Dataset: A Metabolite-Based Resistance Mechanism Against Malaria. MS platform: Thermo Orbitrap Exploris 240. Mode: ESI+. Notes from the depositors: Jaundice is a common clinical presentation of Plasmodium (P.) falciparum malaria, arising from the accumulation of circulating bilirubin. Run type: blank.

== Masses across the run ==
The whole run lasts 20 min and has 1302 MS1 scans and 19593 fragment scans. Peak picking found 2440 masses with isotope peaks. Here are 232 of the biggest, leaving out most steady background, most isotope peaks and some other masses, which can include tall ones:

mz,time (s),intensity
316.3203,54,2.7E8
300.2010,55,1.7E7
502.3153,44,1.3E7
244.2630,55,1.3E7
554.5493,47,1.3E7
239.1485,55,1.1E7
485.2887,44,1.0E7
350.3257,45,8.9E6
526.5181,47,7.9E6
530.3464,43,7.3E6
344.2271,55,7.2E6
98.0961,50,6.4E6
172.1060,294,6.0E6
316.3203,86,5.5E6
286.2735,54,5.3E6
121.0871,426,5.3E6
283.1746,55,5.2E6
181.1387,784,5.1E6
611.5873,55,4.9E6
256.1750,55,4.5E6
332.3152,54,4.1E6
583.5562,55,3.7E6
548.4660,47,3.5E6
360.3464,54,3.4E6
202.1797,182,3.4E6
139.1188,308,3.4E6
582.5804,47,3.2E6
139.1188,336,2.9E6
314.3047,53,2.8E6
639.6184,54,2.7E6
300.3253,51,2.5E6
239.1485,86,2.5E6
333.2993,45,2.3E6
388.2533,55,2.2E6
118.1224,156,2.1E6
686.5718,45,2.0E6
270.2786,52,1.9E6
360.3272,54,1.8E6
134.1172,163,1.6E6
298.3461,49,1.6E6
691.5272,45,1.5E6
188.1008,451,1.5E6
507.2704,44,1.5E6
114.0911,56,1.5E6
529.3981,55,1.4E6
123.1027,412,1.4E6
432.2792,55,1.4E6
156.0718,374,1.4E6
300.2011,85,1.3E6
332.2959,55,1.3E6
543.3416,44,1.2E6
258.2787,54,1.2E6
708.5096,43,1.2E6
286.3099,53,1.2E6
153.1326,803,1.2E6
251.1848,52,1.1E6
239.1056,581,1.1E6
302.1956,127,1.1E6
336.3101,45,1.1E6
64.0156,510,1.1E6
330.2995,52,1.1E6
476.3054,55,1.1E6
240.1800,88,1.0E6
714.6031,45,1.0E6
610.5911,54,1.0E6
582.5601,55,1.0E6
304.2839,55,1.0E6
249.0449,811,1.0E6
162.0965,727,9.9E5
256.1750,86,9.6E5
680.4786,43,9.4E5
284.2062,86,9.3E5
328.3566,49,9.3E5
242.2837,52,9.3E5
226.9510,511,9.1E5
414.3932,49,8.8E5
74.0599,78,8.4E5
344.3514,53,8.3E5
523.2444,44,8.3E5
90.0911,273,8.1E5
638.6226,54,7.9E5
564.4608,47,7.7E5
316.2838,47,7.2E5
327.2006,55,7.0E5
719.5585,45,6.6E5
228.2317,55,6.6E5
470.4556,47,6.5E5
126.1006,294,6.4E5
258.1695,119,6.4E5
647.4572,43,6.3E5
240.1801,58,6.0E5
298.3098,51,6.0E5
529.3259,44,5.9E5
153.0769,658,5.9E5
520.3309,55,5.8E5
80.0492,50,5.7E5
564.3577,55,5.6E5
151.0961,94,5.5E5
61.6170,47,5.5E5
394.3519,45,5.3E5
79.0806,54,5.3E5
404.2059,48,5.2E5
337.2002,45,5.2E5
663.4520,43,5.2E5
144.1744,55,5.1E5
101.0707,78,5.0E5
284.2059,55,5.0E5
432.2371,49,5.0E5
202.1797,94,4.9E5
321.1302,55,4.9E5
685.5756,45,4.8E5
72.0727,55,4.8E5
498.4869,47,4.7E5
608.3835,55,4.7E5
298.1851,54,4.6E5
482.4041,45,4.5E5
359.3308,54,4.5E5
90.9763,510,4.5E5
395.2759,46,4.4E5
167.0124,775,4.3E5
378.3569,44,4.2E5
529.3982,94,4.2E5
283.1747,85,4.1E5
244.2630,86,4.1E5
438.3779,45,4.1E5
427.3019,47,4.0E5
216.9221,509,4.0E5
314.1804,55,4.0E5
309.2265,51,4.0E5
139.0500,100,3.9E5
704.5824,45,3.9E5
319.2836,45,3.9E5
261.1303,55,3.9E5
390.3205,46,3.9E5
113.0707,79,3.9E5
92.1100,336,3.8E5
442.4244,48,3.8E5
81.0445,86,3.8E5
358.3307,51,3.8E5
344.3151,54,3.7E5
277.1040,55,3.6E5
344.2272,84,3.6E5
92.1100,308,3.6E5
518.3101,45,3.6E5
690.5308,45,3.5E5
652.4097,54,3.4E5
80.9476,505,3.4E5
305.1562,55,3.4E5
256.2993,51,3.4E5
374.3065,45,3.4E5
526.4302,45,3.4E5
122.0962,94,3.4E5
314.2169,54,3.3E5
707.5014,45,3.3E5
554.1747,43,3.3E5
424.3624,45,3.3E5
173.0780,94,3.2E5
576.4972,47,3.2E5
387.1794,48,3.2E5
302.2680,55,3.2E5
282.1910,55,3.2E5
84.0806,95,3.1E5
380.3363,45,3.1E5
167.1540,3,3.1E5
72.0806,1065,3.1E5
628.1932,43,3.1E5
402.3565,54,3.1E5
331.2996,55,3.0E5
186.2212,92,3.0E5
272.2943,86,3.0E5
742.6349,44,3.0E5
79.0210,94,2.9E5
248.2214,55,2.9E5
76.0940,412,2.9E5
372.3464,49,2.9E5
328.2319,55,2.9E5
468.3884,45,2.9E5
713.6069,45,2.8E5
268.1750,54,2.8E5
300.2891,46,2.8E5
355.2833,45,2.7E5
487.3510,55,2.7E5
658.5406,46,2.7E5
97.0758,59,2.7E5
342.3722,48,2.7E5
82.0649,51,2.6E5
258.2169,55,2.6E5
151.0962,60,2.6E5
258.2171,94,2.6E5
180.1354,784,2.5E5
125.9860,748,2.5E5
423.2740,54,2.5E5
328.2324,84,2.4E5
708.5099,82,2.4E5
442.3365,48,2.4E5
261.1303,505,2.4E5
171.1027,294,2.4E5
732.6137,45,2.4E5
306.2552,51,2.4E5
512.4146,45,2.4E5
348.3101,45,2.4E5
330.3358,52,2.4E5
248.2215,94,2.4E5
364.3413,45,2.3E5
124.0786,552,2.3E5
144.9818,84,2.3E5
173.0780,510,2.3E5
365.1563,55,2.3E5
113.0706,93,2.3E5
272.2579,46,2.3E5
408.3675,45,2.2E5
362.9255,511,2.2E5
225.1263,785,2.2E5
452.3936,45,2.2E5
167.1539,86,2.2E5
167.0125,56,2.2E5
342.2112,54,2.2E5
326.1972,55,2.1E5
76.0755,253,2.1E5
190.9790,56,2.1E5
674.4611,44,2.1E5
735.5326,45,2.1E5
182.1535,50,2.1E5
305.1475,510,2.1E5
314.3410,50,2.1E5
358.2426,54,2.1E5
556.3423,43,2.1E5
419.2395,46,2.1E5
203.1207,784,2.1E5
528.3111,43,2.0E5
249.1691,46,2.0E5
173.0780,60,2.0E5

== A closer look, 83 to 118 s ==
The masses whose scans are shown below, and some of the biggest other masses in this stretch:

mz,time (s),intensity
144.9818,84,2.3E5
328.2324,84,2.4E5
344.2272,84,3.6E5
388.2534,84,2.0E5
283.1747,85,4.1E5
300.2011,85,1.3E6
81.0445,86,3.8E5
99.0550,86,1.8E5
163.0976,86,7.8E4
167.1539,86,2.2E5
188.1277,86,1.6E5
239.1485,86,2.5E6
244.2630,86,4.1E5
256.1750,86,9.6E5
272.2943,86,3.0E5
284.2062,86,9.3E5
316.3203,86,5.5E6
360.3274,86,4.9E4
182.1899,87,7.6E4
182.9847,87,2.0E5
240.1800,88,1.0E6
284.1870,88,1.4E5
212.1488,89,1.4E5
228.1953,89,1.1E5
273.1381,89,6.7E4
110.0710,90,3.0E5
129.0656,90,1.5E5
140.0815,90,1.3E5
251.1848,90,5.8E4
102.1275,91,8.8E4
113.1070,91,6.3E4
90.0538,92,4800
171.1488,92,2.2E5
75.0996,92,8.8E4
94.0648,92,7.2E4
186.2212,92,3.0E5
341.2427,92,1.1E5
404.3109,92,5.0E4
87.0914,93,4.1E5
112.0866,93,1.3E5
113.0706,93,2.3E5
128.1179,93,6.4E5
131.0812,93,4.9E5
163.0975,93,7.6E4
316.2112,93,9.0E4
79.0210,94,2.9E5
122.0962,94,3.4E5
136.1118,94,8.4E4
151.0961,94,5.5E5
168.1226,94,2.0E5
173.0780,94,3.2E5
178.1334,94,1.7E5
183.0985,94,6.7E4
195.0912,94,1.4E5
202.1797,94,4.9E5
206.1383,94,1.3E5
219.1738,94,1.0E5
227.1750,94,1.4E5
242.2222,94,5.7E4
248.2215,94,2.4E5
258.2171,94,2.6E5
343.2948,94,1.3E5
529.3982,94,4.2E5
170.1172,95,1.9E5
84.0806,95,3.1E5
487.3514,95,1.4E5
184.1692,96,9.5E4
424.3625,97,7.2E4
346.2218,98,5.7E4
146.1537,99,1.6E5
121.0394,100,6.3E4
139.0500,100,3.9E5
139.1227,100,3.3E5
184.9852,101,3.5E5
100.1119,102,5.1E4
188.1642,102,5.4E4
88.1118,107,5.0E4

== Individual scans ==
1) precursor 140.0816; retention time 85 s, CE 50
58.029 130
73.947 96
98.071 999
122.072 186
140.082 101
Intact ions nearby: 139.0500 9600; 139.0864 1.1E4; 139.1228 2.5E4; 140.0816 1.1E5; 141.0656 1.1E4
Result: C6H10N3O+; most likely C6H9N3O as [M+H]+. No structure assigned. Confidence 0.97.
Annotated peaks: 58.029: C2H4NO+ | 98.071: C4H8N3+ | 122.072: C6H8N3+ | 140.082: C6H10N3O+ (precursor)
Candidates for C6H9N3O [M+H]+, with the chance of each: 4-Amino-5-hydroxymethyl-2-methylpyrimidine, Cc1ncc(CO)c(=N)[nH]1, p=13% | other, p=87%

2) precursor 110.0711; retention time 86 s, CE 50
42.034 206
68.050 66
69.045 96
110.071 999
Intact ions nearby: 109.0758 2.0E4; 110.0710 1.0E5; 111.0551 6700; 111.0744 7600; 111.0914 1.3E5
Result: Composition C5H8N3+; not identified further. Confidence 1.00.
Annotated peaks: 42.034: C2H4N+ | 68.050: C4H6N+ | 69.045: C3H5N2+ | 110.071: C5H8N3+ (precursor)

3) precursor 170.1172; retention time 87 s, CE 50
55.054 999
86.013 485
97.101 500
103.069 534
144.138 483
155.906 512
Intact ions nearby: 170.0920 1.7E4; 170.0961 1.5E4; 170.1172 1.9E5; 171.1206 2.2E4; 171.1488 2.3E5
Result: Ion formula probably C9H16NO2+.

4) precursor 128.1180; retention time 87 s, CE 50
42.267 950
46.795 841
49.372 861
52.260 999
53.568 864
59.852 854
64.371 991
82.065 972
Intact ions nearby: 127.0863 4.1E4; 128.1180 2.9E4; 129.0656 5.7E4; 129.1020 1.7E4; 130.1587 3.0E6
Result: Composition C6H14N3+; not identified further. A better scan would help confirm this. Much of the strong signal is not assigned to this ion. The spectrum may be mixed.

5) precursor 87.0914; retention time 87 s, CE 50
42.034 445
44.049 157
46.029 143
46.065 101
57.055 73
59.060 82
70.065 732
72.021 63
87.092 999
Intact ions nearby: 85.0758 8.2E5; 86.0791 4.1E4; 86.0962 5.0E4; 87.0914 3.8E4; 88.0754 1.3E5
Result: C4H11N2+; most likely C4H10N2 as [M+H]+. No structure assigned. Confidence 0.98.
Annotated peaks: 42.034: C2H4N+ | 44.049: C2H6N+ | 46.065: C2H8N+ | 59.060: C2H7N2+ | 70.065: C4H8N+ | 87.092: C4H11N2+ (precursor)
Candidates for C4H10N2 [M+H]+, with the chance of each: N'-ethylethene-1,2-diamine, CCNC=CN, p=8% | Piperazine, C1CNCCN1, p=8% | N'-ethylethanimidamide, CCN=C(C)N, p=4% | other, p=80%

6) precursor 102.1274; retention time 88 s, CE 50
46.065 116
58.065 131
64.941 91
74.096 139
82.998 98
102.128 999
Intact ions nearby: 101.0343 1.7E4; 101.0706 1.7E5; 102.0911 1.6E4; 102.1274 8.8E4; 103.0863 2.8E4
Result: C6H16N+; most likely C6H15N as [M+H]+. No structure assigned. Confidence 0.73. Class: Organonitrogen compounds.
Annotated peaks: 46.065: C2H8N+ | 58.065: C3H8N+ | 74.096: C4H12N+ | 102.128: C6H16N+ (precursor)
Candidates for C6H15N [M+H]+, with the chance of each: Triethylamine, CCN(CC)CC, p=30% | hexylamine, CCCCCCN, p=14% | methanidyl(pentan-2-yl)azanium, [CH2-][NH2+]C(C)CCC, p=4% | other, p=52%

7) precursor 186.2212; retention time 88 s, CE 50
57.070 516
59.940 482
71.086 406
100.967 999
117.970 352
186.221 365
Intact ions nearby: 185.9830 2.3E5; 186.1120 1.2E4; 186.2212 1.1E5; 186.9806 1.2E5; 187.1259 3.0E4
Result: Composition C12H28N+; not identified further. Much of the strong signal is not assigned to this ion. The spectrum may be mixed.

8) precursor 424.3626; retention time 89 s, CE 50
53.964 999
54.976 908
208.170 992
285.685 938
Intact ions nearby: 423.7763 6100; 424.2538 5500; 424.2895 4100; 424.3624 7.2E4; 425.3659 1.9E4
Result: Ion formula probably C22H50NO6+. A better scan would help confirm this. Much of the strong signal is not assigned to this ion.

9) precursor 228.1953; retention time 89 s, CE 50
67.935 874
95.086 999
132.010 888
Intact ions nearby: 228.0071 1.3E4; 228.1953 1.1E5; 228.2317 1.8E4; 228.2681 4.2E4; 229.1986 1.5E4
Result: Composition C13H26NO2+; not identified further.

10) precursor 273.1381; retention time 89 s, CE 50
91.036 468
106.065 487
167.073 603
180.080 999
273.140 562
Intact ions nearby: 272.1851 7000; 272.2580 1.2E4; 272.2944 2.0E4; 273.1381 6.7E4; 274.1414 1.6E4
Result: Ion formula probably C19H17N2+. Confidence 0.87.
Annotated peaks: 106.065: C7H8N+ | 167.073: C12H9N+• | 180.080: C13H10N+ | 273.140: C19H17N2+ (precursor)
Candidates for C19H16N2 [M+H]+, with the chance of each: 9-(2-pyridin-2-ylethyl)carbazole, c1ccc(CCn2c3ccccc3c3ccccc32)nc1, p=18% | N,N'-diphenylbenzenecarboximidamide, c1ccc(N=C(Nc2ccccc2)c2ccccc2)cc1, p=6% | other, p=76%

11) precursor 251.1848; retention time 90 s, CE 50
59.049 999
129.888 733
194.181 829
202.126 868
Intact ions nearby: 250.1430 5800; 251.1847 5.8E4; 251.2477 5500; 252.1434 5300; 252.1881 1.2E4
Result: Composition C12H27O5+; not identified further. A better scan would help confirm this. Much of the strong signal is not assigned to this ion.

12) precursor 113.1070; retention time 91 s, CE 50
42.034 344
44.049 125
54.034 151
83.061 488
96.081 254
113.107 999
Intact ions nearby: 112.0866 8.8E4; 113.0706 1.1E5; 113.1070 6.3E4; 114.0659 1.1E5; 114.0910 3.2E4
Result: C6H13N2+; most likely C6H12N2 as [M+H]+. No structure assigned. Confidence 0.78. The spectrum may be mixed.
Annotated peaks: 42.034: C2H4N+ | 44.049: C2H6N+ | 54.034: C3H4N+ | 83.061: C4H7N2+ | 96.081: C6H10N+ | 113.107: C6H13N2+ (precursor)

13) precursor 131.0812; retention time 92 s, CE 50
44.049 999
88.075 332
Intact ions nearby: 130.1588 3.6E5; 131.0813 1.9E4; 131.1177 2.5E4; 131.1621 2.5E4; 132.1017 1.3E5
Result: C5H11N2O2+; most likely C5H10N2O2 as [M+H]+. No structure assigned. Confidence 0.90. The spectrum may be mixed.
Annotated peaks: 44.049: C2H6N+ | 88.075: C4H10NO+

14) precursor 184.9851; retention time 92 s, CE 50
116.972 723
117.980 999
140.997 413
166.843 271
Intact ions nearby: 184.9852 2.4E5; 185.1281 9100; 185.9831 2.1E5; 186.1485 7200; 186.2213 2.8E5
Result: Reads as inorganic or metal-containing ion. Confidence 0.65.

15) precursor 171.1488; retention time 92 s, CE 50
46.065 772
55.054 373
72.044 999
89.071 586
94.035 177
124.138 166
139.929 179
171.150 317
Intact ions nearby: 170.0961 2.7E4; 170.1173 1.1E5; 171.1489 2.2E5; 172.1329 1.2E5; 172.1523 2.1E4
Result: [M+H]+ of C9H18N2O, probably 3-Cyclohexyl-1,1-dimethylurea, CN(C)C(=O)NC1CCCCC1. Confidence 0.90. Class: Organic carbonic acids and derivatives.
Annotated peaks: 46.065: C2H8N+ | 55.054: C4H7+ | 72.044: C3H6NO+ | 89.071: C3H9N2O+ | 171.150: C9H19N2O+ (precursor)
Candidates for C9H18N2O [M+H]+, with the chance of each: 3-Cyclohexyl-1,1-dimethylurea, CN(C)C(=O)NC1CCCCC1, p=90% | other, p=10%

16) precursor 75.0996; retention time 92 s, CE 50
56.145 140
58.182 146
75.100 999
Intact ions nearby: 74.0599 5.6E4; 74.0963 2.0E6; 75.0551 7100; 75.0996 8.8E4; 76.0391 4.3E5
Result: Composition C4H12N+; not identified further. What was isolated is the M+1 isotope of that ion.

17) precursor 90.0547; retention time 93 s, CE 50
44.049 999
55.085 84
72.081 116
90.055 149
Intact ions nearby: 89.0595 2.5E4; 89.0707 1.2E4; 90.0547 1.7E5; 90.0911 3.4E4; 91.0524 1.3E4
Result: Composition C3H8NO2+; not identified further. Confidence 1.00.
Annotated peaks: 44.049: C2H6N+ | 90.055: C3H8NO2+ (precursor)
Candidates for C3H7NO2 [M+H]+, with the chance of each: Alanine, CC(N)C(=O)O, p=26% | Sarcosine, CNCC(=O)O, p=4% | other, p=70%

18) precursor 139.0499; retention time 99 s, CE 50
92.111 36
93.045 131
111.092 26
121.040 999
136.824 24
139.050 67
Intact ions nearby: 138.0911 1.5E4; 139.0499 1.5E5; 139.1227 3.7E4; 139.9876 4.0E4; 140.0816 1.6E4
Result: C6H7N2O2+; most likely C6H6N2O2 as [M+H]+. No structure assigned. Confidence 0.99.
Annotated peaks: 93.045: C5H5N2+ | 121.040: C6H5N2O+ | 139.050: C6H7N2O2+ (precursor)
Candidates for C6H6N2O2 [M+H]+, with the chance of each: Urocanic acid, O=C(O)C=Cc1cnc[nH]1, p=47% | other, p=53%

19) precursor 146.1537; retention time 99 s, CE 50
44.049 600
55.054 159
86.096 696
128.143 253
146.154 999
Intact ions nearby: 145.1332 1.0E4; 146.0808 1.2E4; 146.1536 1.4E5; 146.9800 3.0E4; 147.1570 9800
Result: C8H20NO+; most likely C8H19NO as [M+H]+. No structure assigned. Confidence 0.98. Class: Organonitrogen compounds.
Annotated peaks: 44.049: C2H6N+ | 55.054: C4H7+ | 86.096: C5H12N+ | 128.143: C8H18N+ | 146.154: C8H20NO+ (precursor)
Candidates for C8H19NO [M+H]+, with the chance of each: N,N-dibutylhydroxylamine, CCCCN(O)CCCC, p=7% | 4-(butylamino)butan-2-ol, CCCCNCCC(C)O, p=6% | other, p=87%

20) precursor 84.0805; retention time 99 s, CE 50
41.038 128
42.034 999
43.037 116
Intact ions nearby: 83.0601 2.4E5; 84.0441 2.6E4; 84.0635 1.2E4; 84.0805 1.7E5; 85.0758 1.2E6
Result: Composition C5H10N+; not identified further. May be an in-source fragment. Confidence 0.98.
Annotated peaks: 41.038: C3H5+ | 42.034: C2H4N+

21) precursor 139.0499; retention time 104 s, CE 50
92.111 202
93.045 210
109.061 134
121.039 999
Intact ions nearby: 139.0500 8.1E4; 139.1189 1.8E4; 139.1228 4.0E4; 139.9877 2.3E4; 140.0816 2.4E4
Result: C6H7N2O2+; most likely C6H6N2O2 as [M+H]+. No structure assigned. Confidence 0.82.
Annotated peaks: 93.045: C5H5N2+ | 121.039: C6H5N2O+
Candidates for C6H6N2O2 [M+H]+, with the chance of each: Urocanic acid, O=C(O)C=Cc1cnc[nH]1, p=26% | Nicoxamat, O=C(NO)c1cccnc1, p=4% | 2-aminonicotinic acid, Nc1ncccc1C(=O)O, p=3% | other, p=67%

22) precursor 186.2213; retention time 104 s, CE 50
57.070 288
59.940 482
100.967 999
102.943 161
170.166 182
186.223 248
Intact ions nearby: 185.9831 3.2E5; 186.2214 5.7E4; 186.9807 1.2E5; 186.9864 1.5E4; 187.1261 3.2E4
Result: Composition C12H28N+; not identified further. A better scan would help confirm this. Much of the strong signal is not assigned to this ion. The spectrum may be mixed.

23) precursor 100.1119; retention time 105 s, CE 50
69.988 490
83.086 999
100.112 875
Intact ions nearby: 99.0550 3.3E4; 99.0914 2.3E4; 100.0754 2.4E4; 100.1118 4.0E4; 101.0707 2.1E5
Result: Composition C6H14N+; not identified further. Confidence 0.98. Class: Organonitrogen compounds. A better scan would help confirm this. The spectrum may be mixed.
Annotated peaks: 83.086: C6H11+ | 100.112: C6H14N+ (precursor)

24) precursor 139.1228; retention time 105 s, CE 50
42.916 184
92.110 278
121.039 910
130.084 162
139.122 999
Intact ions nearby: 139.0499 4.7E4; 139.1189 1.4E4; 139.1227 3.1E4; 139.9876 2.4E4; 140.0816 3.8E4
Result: Composition C8H15N2+; not identified further. A better scan would help confirm this. Much of the strong signal is not assigned to this ion. The spectrum may be mixed.

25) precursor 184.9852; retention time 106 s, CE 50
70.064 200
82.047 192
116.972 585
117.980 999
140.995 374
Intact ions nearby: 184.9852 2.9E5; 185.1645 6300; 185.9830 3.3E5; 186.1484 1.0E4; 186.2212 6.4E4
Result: Reads as inorganic or metal-containing ion. A better scan would help confirm this. Confidence 0.78.

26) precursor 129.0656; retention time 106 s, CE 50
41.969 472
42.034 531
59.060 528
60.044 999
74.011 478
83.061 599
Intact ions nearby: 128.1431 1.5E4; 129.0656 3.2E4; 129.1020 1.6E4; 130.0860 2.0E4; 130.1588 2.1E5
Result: Composition C5H9N2O2+; not identified further. Confidence 1.00.
Annotated peaks: 42.034: C2H4N+ | 59.060: C2H7N2+ | 60.044: C2H6NO+ | 83.061: C4H7N2+

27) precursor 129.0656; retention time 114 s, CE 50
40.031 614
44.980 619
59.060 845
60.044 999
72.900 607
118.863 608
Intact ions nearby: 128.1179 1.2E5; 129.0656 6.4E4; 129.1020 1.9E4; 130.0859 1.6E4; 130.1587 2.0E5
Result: Ion formula probably C5H9N2O2+. Confidence 0.77.
Annotated peaks: 59.060: C2H7N2+ | 60.044: C2H6NO+

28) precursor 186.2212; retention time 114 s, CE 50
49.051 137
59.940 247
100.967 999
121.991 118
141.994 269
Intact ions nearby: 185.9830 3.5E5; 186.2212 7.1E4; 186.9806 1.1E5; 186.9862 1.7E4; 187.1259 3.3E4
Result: Ion formula probably C12H28N+. Much of the strong signal is not assigned to this ion. The spectrum may be mixed.

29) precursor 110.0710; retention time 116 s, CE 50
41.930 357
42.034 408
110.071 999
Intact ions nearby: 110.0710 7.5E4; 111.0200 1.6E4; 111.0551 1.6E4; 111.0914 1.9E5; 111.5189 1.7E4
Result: C5H8N3+; most likely C5H7N3 as [M+H]+. No structure assigned. A better scan would help confirm this. Confidence 0.85.
Annotated peaks: 42.034: C2H4N+ | 110.071: C5H8N3+ (precursor)
Candidates for C5H7N3 [M+H]+, with the chance of each: 2,3-dihydro-1H-imidazo[1,2-b]pyrazole, c1cc2n(n1)CCN2, p=29% | other, p=71%

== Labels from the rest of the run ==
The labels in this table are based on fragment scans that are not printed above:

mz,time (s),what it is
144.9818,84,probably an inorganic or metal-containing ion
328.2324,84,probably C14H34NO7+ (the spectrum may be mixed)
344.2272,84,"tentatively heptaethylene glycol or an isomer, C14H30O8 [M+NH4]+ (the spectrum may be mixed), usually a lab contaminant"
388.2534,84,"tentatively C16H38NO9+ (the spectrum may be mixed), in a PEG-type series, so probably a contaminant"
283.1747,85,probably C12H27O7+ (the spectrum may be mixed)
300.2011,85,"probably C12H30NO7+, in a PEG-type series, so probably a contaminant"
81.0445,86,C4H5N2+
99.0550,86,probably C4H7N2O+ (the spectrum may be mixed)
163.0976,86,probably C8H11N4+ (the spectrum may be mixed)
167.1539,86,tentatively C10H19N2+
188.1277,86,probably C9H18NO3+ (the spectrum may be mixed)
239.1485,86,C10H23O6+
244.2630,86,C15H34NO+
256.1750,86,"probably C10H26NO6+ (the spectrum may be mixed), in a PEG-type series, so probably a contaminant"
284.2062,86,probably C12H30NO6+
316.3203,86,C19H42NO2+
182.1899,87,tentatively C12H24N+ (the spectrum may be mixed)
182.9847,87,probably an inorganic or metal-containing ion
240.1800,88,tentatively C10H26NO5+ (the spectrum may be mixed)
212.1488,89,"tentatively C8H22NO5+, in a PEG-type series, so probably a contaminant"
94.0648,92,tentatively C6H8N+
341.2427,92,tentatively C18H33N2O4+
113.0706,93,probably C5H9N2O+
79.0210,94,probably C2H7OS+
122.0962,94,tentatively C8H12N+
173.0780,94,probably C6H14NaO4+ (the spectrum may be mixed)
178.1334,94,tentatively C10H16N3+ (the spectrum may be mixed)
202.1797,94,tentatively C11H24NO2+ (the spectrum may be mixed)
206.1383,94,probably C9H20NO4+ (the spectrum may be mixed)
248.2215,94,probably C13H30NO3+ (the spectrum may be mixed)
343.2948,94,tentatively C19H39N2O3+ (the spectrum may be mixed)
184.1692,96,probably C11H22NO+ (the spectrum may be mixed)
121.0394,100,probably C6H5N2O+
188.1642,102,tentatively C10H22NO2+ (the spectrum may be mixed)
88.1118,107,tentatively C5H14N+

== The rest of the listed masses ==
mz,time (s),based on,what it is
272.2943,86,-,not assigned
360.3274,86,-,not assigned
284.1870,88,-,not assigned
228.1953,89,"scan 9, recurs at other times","probably C13H26NO2+ (perhaps background, or a peak's tail)"
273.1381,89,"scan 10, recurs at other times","tentatively C19H17N2+ (perhaps background, or a peak's tail)"
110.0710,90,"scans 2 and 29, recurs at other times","probably C5H7N3 [M+H]+ (perhaps background, or a peak's tail)"
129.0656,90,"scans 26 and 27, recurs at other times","C5H9N2O2+ (perhaps background, or a peak's tail)"
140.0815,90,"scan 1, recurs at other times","probably C6H9N3O [M+H]+ (perhaps background, or a peak's tail)"
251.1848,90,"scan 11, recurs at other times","probably C12H27O5+ (the spectrum may be mixed) (perhaps background, or a peak's tail)"
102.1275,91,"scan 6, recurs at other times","probably C6H15N [M+H]+ (perhaps background, or a peak's tail)"
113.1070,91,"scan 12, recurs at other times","probably C6H12N2 [M+H]+ (the spectrum may be mixed) (perhaps background, or a peak's tail)"
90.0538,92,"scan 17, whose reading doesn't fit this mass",not assigned
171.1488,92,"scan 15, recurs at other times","likely 3-Cyclohexyl-1,1-dimethylurea, C9H18N2O [M+H]+ (perhaps background, or a peak's tail)"
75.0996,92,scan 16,perhaps an isotope peak of C4H12N+
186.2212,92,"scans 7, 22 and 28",probably C12H28N+ (the spectrum may be mixed)
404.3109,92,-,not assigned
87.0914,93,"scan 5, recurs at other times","probably C4H10N2 [M+H]+ (perhaps background, or a peak's tail)"
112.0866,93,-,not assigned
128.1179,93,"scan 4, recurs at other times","probably C6H14N3+ (the spectrum may be mixed) (perhaps background, or a peak's tail)"
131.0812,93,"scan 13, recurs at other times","probably C5H10N2O2 [M+H]+ (the spectrum may be mixed) (perhaps background, or a peak's tail)"
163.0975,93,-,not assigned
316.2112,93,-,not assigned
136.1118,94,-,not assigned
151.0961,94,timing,probably [M+H]+ of the molecule that gives 173.0780 (C6H14O4)
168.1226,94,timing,probably [M+NH4]+ of the molecule that gives 173.0780 (C6H14O4)
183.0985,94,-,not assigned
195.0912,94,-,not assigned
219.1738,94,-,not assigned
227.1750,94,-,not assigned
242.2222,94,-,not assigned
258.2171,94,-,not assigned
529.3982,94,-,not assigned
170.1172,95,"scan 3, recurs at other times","tentatively C9H16NO2+ (perhaps background, or a peak's tail)"
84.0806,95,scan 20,C5H10N+
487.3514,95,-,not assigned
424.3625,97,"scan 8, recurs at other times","tentatively C22H50NO6+ (the spectrum may be mixed) (perhaps background, or a peak's tail)"
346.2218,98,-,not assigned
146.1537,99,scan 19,probably C8H19NO [M+H]+
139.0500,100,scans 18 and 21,probably C6H6N2O2 [M+H]+
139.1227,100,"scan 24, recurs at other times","probably C8H15N2+ (the spectrum may be mixed) (perhaps background, or a peak's tail)"
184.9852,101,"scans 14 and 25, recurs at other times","probably an inorganic or metal-containing ion (perhaps background, or a peak's tail)"
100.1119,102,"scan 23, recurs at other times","probably C6H14N+ (the spectrum may be mixed) (perhaps background, or a peak's tail)"

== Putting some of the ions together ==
- At 94 s, 3 masses probably come from one molecule, C6H14O4: 173.0780 [M+Na]+, 151.0961 [M+H]+ and 168.1226 [M+NH4]+.